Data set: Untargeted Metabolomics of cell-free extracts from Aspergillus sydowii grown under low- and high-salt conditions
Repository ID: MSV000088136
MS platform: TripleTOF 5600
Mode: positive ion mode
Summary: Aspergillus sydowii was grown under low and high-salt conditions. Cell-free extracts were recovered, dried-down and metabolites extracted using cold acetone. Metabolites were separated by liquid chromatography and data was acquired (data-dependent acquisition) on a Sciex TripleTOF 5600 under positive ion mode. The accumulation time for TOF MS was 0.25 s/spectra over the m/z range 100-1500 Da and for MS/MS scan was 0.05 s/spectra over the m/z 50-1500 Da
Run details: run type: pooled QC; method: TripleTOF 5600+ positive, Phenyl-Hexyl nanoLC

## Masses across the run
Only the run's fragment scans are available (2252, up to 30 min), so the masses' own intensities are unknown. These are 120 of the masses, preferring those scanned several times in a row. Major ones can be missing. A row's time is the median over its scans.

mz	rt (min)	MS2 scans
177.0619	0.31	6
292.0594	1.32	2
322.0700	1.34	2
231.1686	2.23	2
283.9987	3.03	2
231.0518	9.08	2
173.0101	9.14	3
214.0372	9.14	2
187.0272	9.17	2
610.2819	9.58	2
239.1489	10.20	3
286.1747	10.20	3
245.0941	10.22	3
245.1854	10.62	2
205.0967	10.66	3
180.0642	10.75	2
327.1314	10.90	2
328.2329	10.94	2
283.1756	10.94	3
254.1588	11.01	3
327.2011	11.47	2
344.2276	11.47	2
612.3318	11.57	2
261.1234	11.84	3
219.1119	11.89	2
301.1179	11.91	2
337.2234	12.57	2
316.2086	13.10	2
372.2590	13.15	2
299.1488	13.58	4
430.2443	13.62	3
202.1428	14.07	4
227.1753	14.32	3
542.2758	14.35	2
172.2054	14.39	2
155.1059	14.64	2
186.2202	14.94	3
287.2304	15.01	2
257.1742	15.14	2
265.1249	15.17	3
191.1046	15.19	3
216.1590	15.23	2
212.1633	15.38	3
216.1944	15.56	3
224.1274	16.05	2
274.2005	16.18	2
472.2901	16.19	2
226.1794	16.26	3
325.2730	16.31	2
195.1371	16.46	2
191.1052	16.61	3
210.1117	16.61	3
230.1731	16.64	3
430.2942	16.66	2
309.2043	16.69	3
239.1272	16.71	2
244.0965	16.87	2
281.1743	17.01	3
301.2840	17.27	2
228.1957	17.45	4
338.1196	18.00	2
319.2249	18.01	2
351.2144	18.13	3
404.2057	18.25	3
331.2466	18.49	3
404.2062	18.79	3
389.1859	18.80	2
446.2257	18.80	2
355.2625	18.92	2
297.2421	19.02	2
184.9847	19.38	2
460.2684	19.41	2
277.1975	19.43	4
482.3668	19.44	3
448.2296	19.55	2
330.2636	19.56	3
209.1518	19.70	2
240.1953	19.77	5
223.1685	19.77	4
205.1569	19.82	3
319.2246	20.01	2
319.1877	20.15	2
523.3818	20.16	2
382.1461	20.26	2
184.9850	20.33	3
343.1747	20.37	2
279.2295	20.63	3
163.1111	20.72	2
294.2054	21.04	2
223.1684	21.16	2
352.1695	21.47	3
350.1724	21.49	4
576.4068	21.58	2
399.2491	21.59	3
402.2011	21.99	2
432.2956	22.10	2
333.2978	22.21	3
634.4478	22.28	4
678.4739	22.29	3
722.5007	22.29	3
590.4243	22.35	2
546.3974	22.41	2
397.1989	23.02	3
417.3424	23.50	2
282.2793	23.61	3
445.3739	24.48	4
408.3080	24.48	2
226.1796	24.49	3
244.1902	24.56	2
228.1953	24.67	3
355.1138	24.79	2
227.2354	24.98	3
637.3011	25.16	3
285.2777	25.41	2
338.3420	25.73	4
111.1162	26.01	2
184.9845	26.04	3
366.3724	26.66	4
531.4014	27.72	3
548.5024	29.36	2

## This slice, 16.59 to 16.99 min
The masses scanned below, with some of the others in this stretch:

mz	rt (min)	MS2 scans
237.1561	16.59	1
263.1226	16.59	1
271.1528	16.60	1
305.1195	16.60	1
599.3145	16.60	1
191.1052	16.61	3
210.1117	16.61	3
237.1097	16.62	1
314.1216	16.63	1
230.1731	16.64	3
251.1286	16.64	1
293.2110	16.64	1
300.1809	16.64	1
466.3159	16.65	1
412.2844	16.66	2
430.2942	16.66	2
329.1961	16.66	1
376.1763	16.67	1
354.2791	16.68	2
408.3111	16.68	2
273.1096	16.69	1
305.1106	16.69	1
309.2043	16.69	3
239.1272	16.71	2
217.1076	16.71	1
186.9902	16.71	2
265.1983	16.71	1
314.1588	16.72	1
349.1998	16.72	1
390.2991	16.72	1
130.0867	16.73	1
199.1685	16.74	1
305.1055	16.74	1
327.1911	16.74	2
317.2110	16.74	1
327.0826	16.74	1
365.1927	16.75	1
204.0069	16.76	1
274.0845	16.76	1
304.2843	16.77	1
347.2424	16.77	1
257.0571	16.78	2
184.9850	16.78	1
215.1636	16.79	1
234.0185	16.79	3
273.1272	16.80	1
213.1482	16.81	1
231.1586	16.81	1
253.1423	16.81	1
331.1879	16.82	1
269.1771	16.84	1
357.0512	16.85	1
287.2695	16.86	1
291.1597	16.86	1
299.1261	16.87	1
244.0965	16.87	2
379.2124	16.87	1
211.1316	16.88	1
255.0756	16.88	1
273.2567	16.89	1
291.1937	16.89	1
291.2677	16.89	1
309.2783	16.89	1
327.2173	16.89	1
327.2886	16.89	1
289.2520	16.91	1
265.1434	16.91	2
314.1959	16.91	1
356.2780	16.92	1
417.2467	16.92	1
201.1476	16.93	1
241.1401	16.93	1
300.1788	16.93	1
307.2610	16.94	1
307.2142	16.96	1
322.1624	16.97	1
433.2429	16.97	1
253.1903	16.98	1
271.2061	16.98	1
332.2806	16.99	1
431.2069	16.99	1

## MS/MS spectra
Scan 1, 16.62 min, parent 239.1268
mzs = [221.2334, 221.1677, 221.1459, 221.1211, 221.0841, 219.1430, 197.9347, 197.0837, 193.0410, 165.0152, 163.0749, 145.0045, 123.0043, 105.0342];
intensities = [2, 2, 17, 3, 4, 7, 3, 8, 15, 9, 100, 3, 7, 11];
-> Best ion formula, uncertain: C13H19O4+.
Annotated peaks: 105.0342 C7H5O+ | 163.0749 C10H11O2+

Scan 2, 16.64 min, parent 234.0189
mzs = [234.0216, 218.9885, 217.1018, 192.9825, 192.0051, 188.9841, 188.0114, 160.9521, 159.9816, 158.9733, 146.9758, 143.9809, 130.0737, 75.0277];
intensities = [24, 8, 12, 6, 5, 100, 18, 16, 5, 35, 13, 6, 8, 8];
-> Likely inorganic or metal-containing ion.

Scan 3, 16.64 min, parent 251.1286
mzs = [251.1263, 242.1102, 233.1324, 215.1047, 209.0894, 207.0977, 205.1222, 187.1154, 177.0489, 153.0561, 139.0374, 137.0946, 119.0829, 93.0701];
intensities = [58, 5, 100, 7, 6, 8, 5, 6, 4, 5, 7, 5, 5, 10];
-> Composition C14H19O4+; not identified further. This scan alone may not settle the call. Some main peaks are unassigned, so the spectrum may be mixed.

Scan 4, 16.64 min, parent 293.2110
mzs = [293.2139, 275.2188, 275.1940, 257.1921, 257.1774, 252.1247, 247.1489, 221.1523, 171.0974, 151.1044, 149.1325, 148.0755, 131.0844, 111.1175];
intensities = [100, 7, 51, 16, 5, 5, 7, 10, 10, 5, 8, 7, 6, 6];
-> Ion C18H29O3+, likely [M+H]+ of C18H28O3; structure open.

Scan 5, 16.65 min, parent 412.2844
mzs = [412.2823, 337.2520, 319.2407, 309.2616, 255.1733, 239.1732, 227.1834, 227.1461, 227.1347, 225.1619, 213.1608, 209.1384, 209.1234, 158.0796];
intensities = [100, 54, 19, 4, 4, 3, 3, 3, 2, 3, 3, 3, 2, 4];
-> Composition C26H38NO3+; not identified further. Class: Steroids and steroid derivatives. May be an in-source fragment.
Annotated peaks: 225.1619 C17H21+ | 255.1733 C18H23O+ | 319.2407 C24H31+ | 337.2520 C24H33O+ | 412.2823 precursor

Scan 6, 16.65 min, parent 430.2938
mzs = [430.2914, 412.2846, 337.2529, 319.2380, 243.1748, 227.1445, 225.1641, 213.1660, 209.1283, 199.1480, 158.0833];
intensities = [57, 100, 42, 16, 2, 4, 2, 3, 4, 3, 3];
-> Likely glycocholic acid, CC(CCC(=O)NCC(=O)O)C1CCC2C3C(O)CC4CC(O)CCC4(C)C3CC(O)C12C (C26H43NO6, [M+H-2H2O]+). Class: Steroids and steroid derivatives.
Annotated peaks: 227.1445 C16H19O+ | 337.2529 C24H33O+ | 412.2846 C26H38NO3+ | 430.2914 precursor
Structure candidates for C26H43NO6 [M+H-2H2O]+, most likely first: glycocholic acid, CC(CCC(=O)NCC(=O)O)C1CCC2C3C(O)CC4CC(O)CCC4(C)C3CC(O)C12C 0.87 | none of these 0.13

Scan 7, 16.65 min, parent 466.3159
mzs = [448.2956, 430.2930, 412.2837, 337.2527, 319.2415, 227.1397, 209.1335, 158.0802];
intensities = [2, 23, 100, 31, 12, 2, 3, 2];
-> Comes out with scan 6, and the two masses fit one molecule, C26H43NO6, as [M+H-2H2O]+ there and [M+H]+ here. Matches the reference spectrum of glycocholic acid. Formula C26H43NO6, ion [M+H]+, structure CC(CCC(=O)NCC(=O)O)C1CCC2C3C(O)CC4CC(O)CCC4(C)C3CC(O)C12C.
Annotated peaks: 158.0802 C7H12NO3+ (*C(C)CCC(=O)NCC(=O)O) | 209.1335 C16H17+ | 319.2415 C24H31+ | 337.2527 C24H33O+ | 412.2837 C26H38NO3+ | 430.2930 C26H40NO4+

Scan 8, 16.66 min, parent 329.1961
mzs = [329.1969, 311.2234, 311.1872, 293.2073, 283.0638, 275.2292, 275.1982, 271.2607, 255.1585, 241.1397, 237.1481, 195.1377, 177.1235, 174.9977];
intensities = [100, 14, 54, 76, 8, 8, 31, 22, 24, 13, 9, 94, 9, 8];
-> Best ion formula, uncertain: C17H29O6+. The call may need more than this one scan.
Annotated peaks: 195.1377 C12H19O2+ | 237.1481 C14H21O3+ | 255.1585 C14H23O4+ | 311.1872 C17H27O5+ | 329.1969 precursor

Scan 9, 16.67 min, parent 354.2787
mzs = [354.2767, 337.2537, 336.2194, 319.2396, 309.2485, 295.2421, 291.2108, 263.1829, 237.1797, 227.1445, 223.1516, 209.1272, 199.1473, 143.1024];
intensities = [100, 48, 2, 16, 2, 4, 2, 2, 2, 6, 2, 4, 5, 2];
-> Ion C24H36NO+, likely [M+H-2H2O]+ of C24H39NO3; structure open. Class: Steroids and steroid derivatives. This scan alone may not settle the call.
Annotated peaks: 199.1473 C15H19+ | 227.1445 C16H19O+ | 291.2108 C22H27+ | 295.2421 C22H31+ | 319.2396 C24H31+ | 337.2537 C24H33O+ | 354.2767 precursor
Structure candidates for C24H39NO3 [M+H-2H2O]+, most likely first: CC(CCC(N)=O)C1CCC2=C3CCC4CC(O)CCC4(C)C3CC(O)C21C 0.17 | CC(CCC(N)=O)C1CCC2C3C(=O)CC4CC(O)CCC4(C)C3CCC12C 0.07 | none of these 0.76

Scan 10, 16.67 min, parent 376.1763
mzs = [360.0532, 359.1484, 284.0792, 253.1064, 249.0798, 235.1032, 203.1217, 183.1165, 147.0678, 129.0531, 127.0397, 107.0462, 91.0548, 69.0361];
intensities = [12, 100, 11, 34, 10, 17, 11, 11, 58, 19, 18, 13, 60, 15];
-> Composition C20H26NO6+; not identified further.
Annotated peaks: 91.0548 C7H7+ | 127.0397 C6H7O3+ | 183.1165 C14H15+ | 253.1064 C13H17O5+ | 359.1484 C20H23O6+

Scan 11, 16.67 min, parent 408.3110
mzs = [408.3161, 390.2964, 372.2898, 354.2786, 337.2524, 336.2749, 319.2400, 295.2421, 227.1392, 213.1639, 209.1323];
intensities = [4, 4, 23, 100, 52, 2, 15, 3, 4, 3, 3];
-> [M+H]+ of C24H41NO4; best candidate, uncertain: CC(CCC(N)=O)C1CCC2C3C(O)CC4CC(O)CCC4(C)C3CC(O)C12C.
Annotated peaks: 319.2400 C24H31+ | 337.2524 C24H33O+ | 354.2786 C24H36NO+ | 372.2898 C24H38NO2+
Structure candidates for C24H41NO4 [M+H]+, most likely first: CC(CCC(N)=O)C1CCC2C3C(O)CC4CC(O)CCC4(C)C3CC(O)C12C 0.56 | CC(CCC(=O)O)C1CCC2C3C(O)CC4CC(N)CCC4(C)C3CC(O)C12C 0.06 | none of these 0.38

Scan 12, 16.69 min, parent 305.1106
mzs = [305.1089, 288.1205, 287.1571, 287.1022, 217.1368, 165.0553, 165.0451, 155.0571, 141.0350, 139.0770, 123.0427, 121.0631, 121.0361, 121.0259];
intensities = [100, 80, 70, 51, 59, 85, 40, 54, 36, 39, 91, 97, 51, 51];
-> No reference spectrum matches. No confident formula. Mass differences fit H2O to 287.1022.

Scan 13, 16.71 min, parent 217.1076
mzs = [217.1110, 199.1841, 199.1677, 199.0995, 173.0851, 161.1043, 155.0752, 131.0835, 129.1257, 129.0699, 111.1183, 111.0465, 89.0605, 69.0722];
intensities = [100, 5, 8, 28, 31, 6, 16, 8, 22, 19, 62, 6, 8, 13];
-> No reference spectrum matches. No confident formula. By mass alone: 89.0605 C4H9O2+.

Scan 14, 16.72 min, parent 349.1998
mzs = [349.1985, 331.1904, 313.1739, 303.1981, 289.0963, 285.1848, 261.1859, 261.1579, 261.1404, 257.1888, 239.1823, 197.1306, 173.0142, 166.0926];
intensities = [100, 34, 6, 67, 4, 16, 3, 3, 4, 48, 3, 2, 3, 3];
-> Ion C20H29O5+, likely [M+H]+ of C20H28O5; structure open.
Annotated peaks: 257.1888 C18H25O+ | 261.1859 C17H25O2+ | 285.1848 C19H25O2+ | 303.1981 C19H27O3+ | 331.1904 C20H27O4+ | 349.1985 precursor
Structure candidates for C20H28O5 [M+H]+, most likely first: Gibberellin A53, C=C1CC23CC1(O)CCC2C1(C)CCCC(C)(C(=O)O)C1C3C(=O)O 0.14 | C=C1C(=O)OC23CCC4C(C)(C(=O)O)CCCC4(C)C2CCC1(O)C3 0.09 | none of these 0.77

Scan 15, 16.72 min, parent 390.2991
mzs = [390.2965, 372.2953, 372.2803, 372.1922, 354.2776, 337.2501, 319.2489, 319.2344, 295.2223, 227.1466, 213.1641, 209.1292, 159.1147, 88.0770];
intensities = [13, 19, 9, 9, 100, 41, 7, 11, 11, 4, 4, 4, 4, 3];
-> Elutes with scan 11, and together they fit one molecule, C24H41NO4, as [M+H]+ there and [M+H-H2O]+ here. That would make the ion C24H40NO3+.
Annotated peaks: 337.2501 C24H33O+ | 354.2776 C24H36NO+ | 390.2965 precursor

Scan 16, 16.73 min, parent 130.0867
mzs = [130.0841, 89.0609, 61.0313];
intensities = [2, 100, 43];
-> Composition C6H12NO2+; not identified further.
Annotated peaks: 89.0609 C4H9O2+

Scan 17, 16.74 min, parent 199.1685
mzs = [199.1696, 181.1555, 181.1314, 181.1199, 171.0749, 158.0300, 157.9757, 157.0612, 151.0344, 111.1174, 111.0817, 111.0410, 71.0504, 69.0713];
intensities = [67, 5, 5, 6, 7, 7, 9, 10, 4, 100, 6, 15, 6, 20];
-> Ion C12H23O2+, likely [M+H]+ of C12H22O2; structure open. This scan alone may not settle the call.
Annotated peaks: 71.0504 C4H7O+ | 111.0817 C7H11O+ | 111.1174 C8H15+ | 199.1696 precursor
Structure candidates, most likely first: 1-Octen-3-yl butyrate, C=CC(CCCCC)OC(=O)CCC as [M+H]+ 0.11 | CC(C)C(=O)OCC(C)(C)C(O)C(C)C as [M+H-H2O]+ 0.03 | none of these 0.86

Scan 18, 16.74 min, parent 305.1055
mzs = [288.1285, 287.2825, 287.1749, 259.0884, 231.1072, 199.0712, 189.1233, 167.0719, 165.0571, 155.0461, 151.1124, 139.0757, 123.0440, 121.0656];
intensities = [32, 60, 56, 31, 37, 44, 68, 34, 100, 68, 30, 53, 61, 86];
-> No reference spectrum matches. No confident formula. Mass differences fit C2H2O3 to 231.1072. By mass alone: 121.0656 C8H9O+.

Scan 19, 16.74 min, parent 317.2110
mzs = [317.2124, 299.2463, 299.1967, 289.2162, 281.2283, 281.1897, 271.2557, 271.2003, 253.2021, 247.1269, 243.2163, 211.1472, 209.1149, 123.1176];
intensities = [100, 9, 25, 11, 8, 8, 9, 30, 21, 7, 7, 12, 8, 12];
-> Composition C20H29O3+; not identified further.

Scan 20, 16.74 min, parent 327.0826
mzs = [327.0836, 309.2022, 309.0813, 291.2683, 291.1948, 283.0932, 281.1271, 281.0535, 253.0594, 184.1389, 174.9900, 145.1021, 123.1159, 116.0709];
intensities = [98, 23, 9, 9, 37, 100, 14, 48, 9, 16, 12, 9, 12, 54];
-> Best ion formula, uncertain: C16H16NaO6+. This ion alone may not settle the call.

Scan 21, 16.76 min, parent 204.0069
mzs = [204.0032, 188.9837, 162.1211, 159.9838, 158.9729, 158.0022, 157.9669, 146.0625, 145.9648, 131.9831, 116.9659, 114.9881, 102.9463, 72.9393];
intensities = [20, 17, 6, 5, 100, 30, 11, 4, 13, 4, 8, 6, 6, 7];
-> Likely inorganic or metal-containing ion.

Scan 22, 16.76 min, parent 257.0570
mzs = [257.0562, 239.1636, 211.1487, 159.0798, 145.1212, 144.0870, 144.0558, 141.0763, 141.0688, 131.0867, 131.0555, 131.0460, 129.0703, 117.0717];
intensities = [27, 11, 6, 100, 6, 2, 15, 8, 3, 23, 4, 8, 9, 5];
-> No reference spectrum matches. Tentative formulas, best first: C11H14O5P+ 0.61. Top candidate: [M+H]+ of C11H13O5P. Under C11H14O5P+: fragment formulas: 159.0798 C11H11O+, 131.0867 C10H11+, 129.0703 C10H9+. Mass differences fit H3PO4 to 159.0798.

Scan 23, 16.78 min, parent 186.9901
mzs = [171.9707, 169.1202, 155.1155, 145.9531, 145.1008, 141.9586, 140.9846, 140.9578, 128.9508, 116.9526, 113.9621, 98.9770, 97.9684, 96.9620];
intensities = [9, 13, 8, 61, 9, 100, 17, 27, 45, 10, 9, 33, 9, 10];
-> Likely inorganic or metal-containing ion.

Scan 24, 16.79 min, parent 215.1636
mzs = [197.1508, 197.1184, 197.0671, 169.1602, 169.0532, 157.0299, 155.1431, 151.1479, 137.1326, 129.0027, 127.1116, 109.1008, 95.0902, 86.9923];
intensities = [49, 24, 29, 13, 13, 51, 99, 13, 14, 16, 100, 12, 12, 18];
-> Ion C12H23O3+, likely [M+H]+ of C12H22O3; structure open.
Annotated peaks: 109.1008 C8H13+ | 127.1116 C8H15O+ | 137.1326 C10H17+ | 151.1479 C11H19+ | 155.1431 C10H19O+
Structure candidates for C12H22O3 [M+H]+, most likely first: 3-Oxododecanoic acid, CCCCCCCCCC(=O)CC(=O)O 0.14 | 5-oxododecanoic Acid, CCCCCCCC(=O)CCCC(=O)O 0.13 | 9-keto lauric acid, CCCC(=O)CCCCCCCC(=O)O 0.09 | none of these 0.64

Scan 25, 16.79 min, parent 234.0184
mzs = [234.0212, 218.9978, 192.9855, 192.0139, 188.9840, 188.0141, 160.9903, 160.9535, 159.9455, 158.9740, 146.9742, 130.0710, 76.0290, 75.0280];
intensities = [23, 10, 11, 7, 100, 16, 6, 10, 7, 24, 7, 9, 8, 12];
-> Likely inorganic or metal-containing ion.

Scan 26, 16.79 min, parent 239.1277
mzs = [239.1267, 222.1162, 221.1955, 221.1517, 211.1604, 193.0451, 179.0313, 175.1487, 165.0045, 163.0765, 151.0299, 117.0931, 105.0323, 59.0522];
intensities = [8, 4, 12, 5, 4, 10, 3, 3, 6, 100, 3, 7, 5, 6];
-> Ion C13H19O4+, likely [M+H]+ of C13H18O4; structure open. This scan alone may not settle the call.
Annotated peaks: 105.0323 C7H5O+ | 163.0765 C10H11O2+ | 239.1267 precursor
Structure candidates for C13H18O4 [M+H]+, most likely first: 1-(2-hydroxypropoxy)propan-2-yl benzoate, CC(O)COCC(C)OC(=O)c1ccccc1 0.16 | 1-(1-hydroxypropan-2-yloxy)propan-2-yl benzoate, CC(CO)OCC(C)OC(=O)c1ccccc1 0.05 | 2-(2-hydroxypropoxy)propyl benzoate, CC(O)COC(C)COC(=O)c1ccccc1 0.03 | 3-(3-hydroxypropoxy)propyl benzoate, O=C(OCCCOCCCO)c1ccccc1 0.03 | none of these 0.73

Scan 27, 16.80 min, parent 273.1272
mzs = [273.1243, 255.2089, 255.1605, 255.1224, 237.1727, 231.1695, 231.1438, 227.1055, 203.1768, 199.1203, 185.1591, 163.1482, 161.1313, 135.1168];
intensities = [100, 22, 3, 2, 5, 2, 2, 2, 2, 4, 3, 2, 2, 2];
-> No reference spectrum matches. No confident formula. By mass alone: 163.1482 C12H19+, 135.1168 C10H15+.

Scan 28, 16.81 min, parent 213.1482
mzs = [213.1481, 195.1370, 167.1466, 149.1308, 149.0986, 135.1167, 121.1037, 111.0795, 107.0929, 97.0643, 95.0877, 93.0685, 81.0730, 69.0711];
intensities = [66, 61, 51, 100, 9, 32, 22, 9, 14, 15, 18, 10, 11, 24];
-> Composition C12H21O3+; not identified further.

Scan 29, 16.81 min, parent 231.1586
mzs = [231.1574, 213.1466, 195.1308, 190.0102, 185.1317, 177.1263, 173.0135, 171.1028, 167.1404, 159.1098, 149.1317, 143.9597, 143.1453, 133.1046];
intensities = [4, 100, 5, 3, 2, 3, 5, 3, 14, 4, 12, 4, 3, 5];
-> Composition C12H23O4+; not identified further. This ion alone may not settle the call.

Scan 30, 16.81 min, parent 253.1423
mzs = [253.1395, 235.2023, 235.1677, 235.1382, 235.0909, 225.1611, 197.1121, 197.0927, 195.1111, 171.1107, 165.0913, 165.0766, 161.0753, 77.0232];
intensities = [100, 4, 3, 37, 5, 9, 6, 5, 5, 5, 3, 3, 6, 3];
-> Composition C12H22NaO4+; not identified further. This ion alone may not settle the call.

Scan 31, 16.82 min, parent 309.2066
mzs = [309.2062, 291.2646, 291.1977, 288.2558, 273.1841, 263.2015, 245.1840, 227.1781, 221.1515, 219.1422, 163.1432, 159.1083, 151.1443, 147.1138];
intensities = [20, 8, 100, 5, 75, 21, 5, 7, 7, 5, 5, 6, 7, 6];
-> Ion C18H29O4+, likely [M+H]+ of C18H28O4; structure open. This scan alone may not settle the call.
Annotated peaks: 227.1781 C17H23+ | 263.2015 C17H27O2+ | 273.1841 C18H25O2+ | 291.1977 C18H27O3+ | 309.2062 precursor

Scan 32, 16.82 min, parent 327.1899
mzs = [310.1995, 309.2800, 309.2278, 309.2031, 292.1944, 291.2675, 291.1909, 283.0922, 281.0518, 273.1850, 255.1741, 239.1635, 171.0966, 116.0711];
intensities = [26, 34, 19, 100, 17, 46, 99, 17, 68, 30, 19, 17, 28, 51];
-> Best ion formula, uncertain: C16H27N2O5+. This scan alone may not settle the call. Some main peaks are unassigned, so the spectrum may be mixed.

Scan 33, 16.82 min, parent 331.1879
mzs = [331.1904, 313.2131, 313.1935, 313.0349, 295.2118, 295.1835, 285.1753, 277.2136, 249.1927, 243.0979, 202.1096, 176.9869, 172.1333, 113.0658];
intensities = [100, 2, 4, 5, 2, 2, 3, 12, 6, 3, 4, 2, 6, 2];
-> Best ion formula, uncertain: C20H27O4+. This scan alone may not settle the call.

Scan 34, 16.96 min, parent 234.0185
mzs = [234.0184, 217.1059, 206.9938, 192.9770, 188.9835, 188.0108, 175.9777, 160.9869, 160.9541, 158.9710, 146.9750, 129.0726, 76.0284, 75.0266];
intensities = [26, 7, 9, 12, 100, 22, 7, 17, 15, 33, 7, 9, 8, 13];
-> Likely inorganic or metal-containing ion.

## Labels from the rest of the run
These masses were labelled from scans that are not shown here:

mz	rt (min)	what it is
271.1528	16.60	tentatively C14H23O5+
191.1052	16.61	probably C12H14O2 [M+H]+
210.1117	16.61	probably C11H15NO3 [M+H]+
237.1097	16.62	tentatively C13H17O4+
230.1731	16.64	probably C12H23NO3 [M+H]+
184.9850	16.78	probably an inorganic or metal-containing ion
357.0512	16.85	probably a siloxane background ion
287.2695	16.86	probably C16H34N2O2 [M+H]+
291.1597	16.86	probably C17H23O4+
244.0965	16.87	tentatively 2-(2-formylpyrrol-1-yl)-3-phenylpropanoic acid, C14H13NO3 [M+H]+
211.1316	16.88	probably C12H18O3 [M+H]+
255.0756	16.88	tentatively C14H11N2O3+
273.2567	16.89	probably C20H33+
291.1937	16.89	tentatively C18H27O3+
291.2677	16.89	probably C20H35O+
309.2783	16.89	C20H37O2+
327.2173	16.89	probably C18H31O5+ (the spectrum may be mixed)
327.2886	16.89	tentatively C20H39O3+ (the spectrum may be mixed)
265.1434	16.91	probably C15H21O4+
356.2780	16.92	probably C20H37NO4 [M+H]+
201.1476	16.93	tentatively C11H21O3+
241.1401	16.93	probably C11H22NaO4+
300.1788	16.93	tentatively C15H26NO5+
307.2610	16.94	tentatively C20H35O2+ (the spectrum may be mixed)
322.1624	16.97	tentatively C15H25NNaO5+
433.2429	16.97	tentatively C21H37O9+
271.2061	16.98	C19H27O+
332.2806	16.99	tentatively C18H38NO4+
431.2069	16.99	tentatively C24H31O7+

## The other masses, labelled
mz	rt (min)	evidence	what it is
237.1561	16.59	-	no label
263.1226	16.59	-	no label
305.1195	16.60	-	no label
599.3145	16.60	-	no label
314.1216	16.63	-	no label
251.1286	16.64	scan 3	probably C14H19O4+ (the spectrum may be mixed)
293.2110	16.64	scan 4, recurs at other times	probably C18H28O3 [M+H]+ (perhaps background, or a peak's tail)
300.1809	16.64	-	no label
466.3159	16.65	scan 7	putatively glycocholic acid, C26H43NO6 [M+H]+
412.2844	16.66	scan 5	C26H38NO3+
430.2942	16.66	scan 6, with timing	probably [M+H-2H2O]+ of the molecule that gives 466.3159 (putatively glycocholic acid)
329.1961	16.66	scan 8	tentatively C17H29O6+
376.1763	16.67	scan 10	C20H26NO6+
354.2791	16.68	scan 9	probably C24H39NO3 [M+H-2H2O]+
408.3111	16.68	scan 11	tentatively CC(CCC(N)=O)C1CCC2C3C(O)CC4CC(O)CCC4(C)C3CC(O)C12C, C24H41NO4 [M+H]+
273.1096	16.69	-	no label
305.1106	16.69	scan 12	no label
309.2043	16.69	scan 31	probably C18H28O4 [M+H]+
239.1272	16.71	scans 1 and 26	probably C13H18O4 [M+H]+
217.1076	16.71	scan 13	no label
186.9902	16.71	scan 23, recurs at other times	probably an inorganic or metal-containing ion (perhaps background, or a peak's tail)
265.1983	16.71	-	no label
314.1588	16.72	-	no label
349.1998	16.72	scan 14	probably C20H28O5 [M+H]+
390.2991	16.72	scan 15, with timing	probably [M+H-H2O]+ of the molecule that gives 408.3111 (C24H41NO4)
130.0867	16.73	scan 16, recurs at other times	C6H12NO2+ (perhaps background, or a peak's tail)
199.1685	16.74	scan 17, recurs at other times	probably C12H22O2 [M+H]+ (perhaps background, or a peak's tail)
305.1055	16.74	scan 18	no label
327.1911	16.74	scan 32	tentatively C16H27N2O5+ (the spectrum may be mixed)
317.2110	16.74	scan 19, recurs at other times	probably C20H29O3+ (perhaps background, or a peak's tail)
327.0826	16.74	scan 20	tentatively C16H16NaO6+
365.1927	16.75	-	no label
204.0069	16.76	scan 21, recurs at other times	probably an inorganic or metal-containing ion (perhaps background, or a peak's tail)
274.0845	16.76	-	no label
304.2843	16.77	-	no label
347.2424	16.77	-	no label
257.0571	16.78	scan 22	no label
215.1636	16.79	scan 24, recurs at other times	probably C12H22O3 [M+H]+ (perhaps background, or a peak's tail)
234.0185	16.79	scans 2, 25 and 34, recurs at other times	probably an inorganic or metal-containing ion (perhaps background, or a peak's tail)
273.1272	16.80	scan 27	no label
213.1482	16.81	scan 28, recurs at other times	probably C12H21O3+ (perhaps background, or a peak's tail)
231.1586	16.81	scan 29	probably C12H23O4+
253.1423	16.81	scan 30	probably C12H22NaO4+
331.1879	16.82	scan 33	tentatively C20H27O4+
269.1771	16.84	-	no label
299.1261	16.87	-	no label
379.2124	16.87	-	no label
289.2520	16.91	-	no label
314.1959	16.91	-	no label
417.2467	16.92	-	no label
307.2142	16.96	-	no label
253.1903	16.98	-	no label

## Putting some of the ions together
- At 16.65 min, 2 masses probably come from one molecule, putatively glycocholic acid (C26H43NO6): 466.3159 [M+H]+ and 430.2942 [M+H-2H2O]+.
- At 16.68 min, 2 masses probably come from one molecule, tentatively CC(CCC(N)=O)C1CCC2C3C(O)CC4CC(O)CCC4(C)C3CC(O)C12C (C24H41NO4): 408.3111 [M+H]+ and 390.2991 [M+H-H2O]+.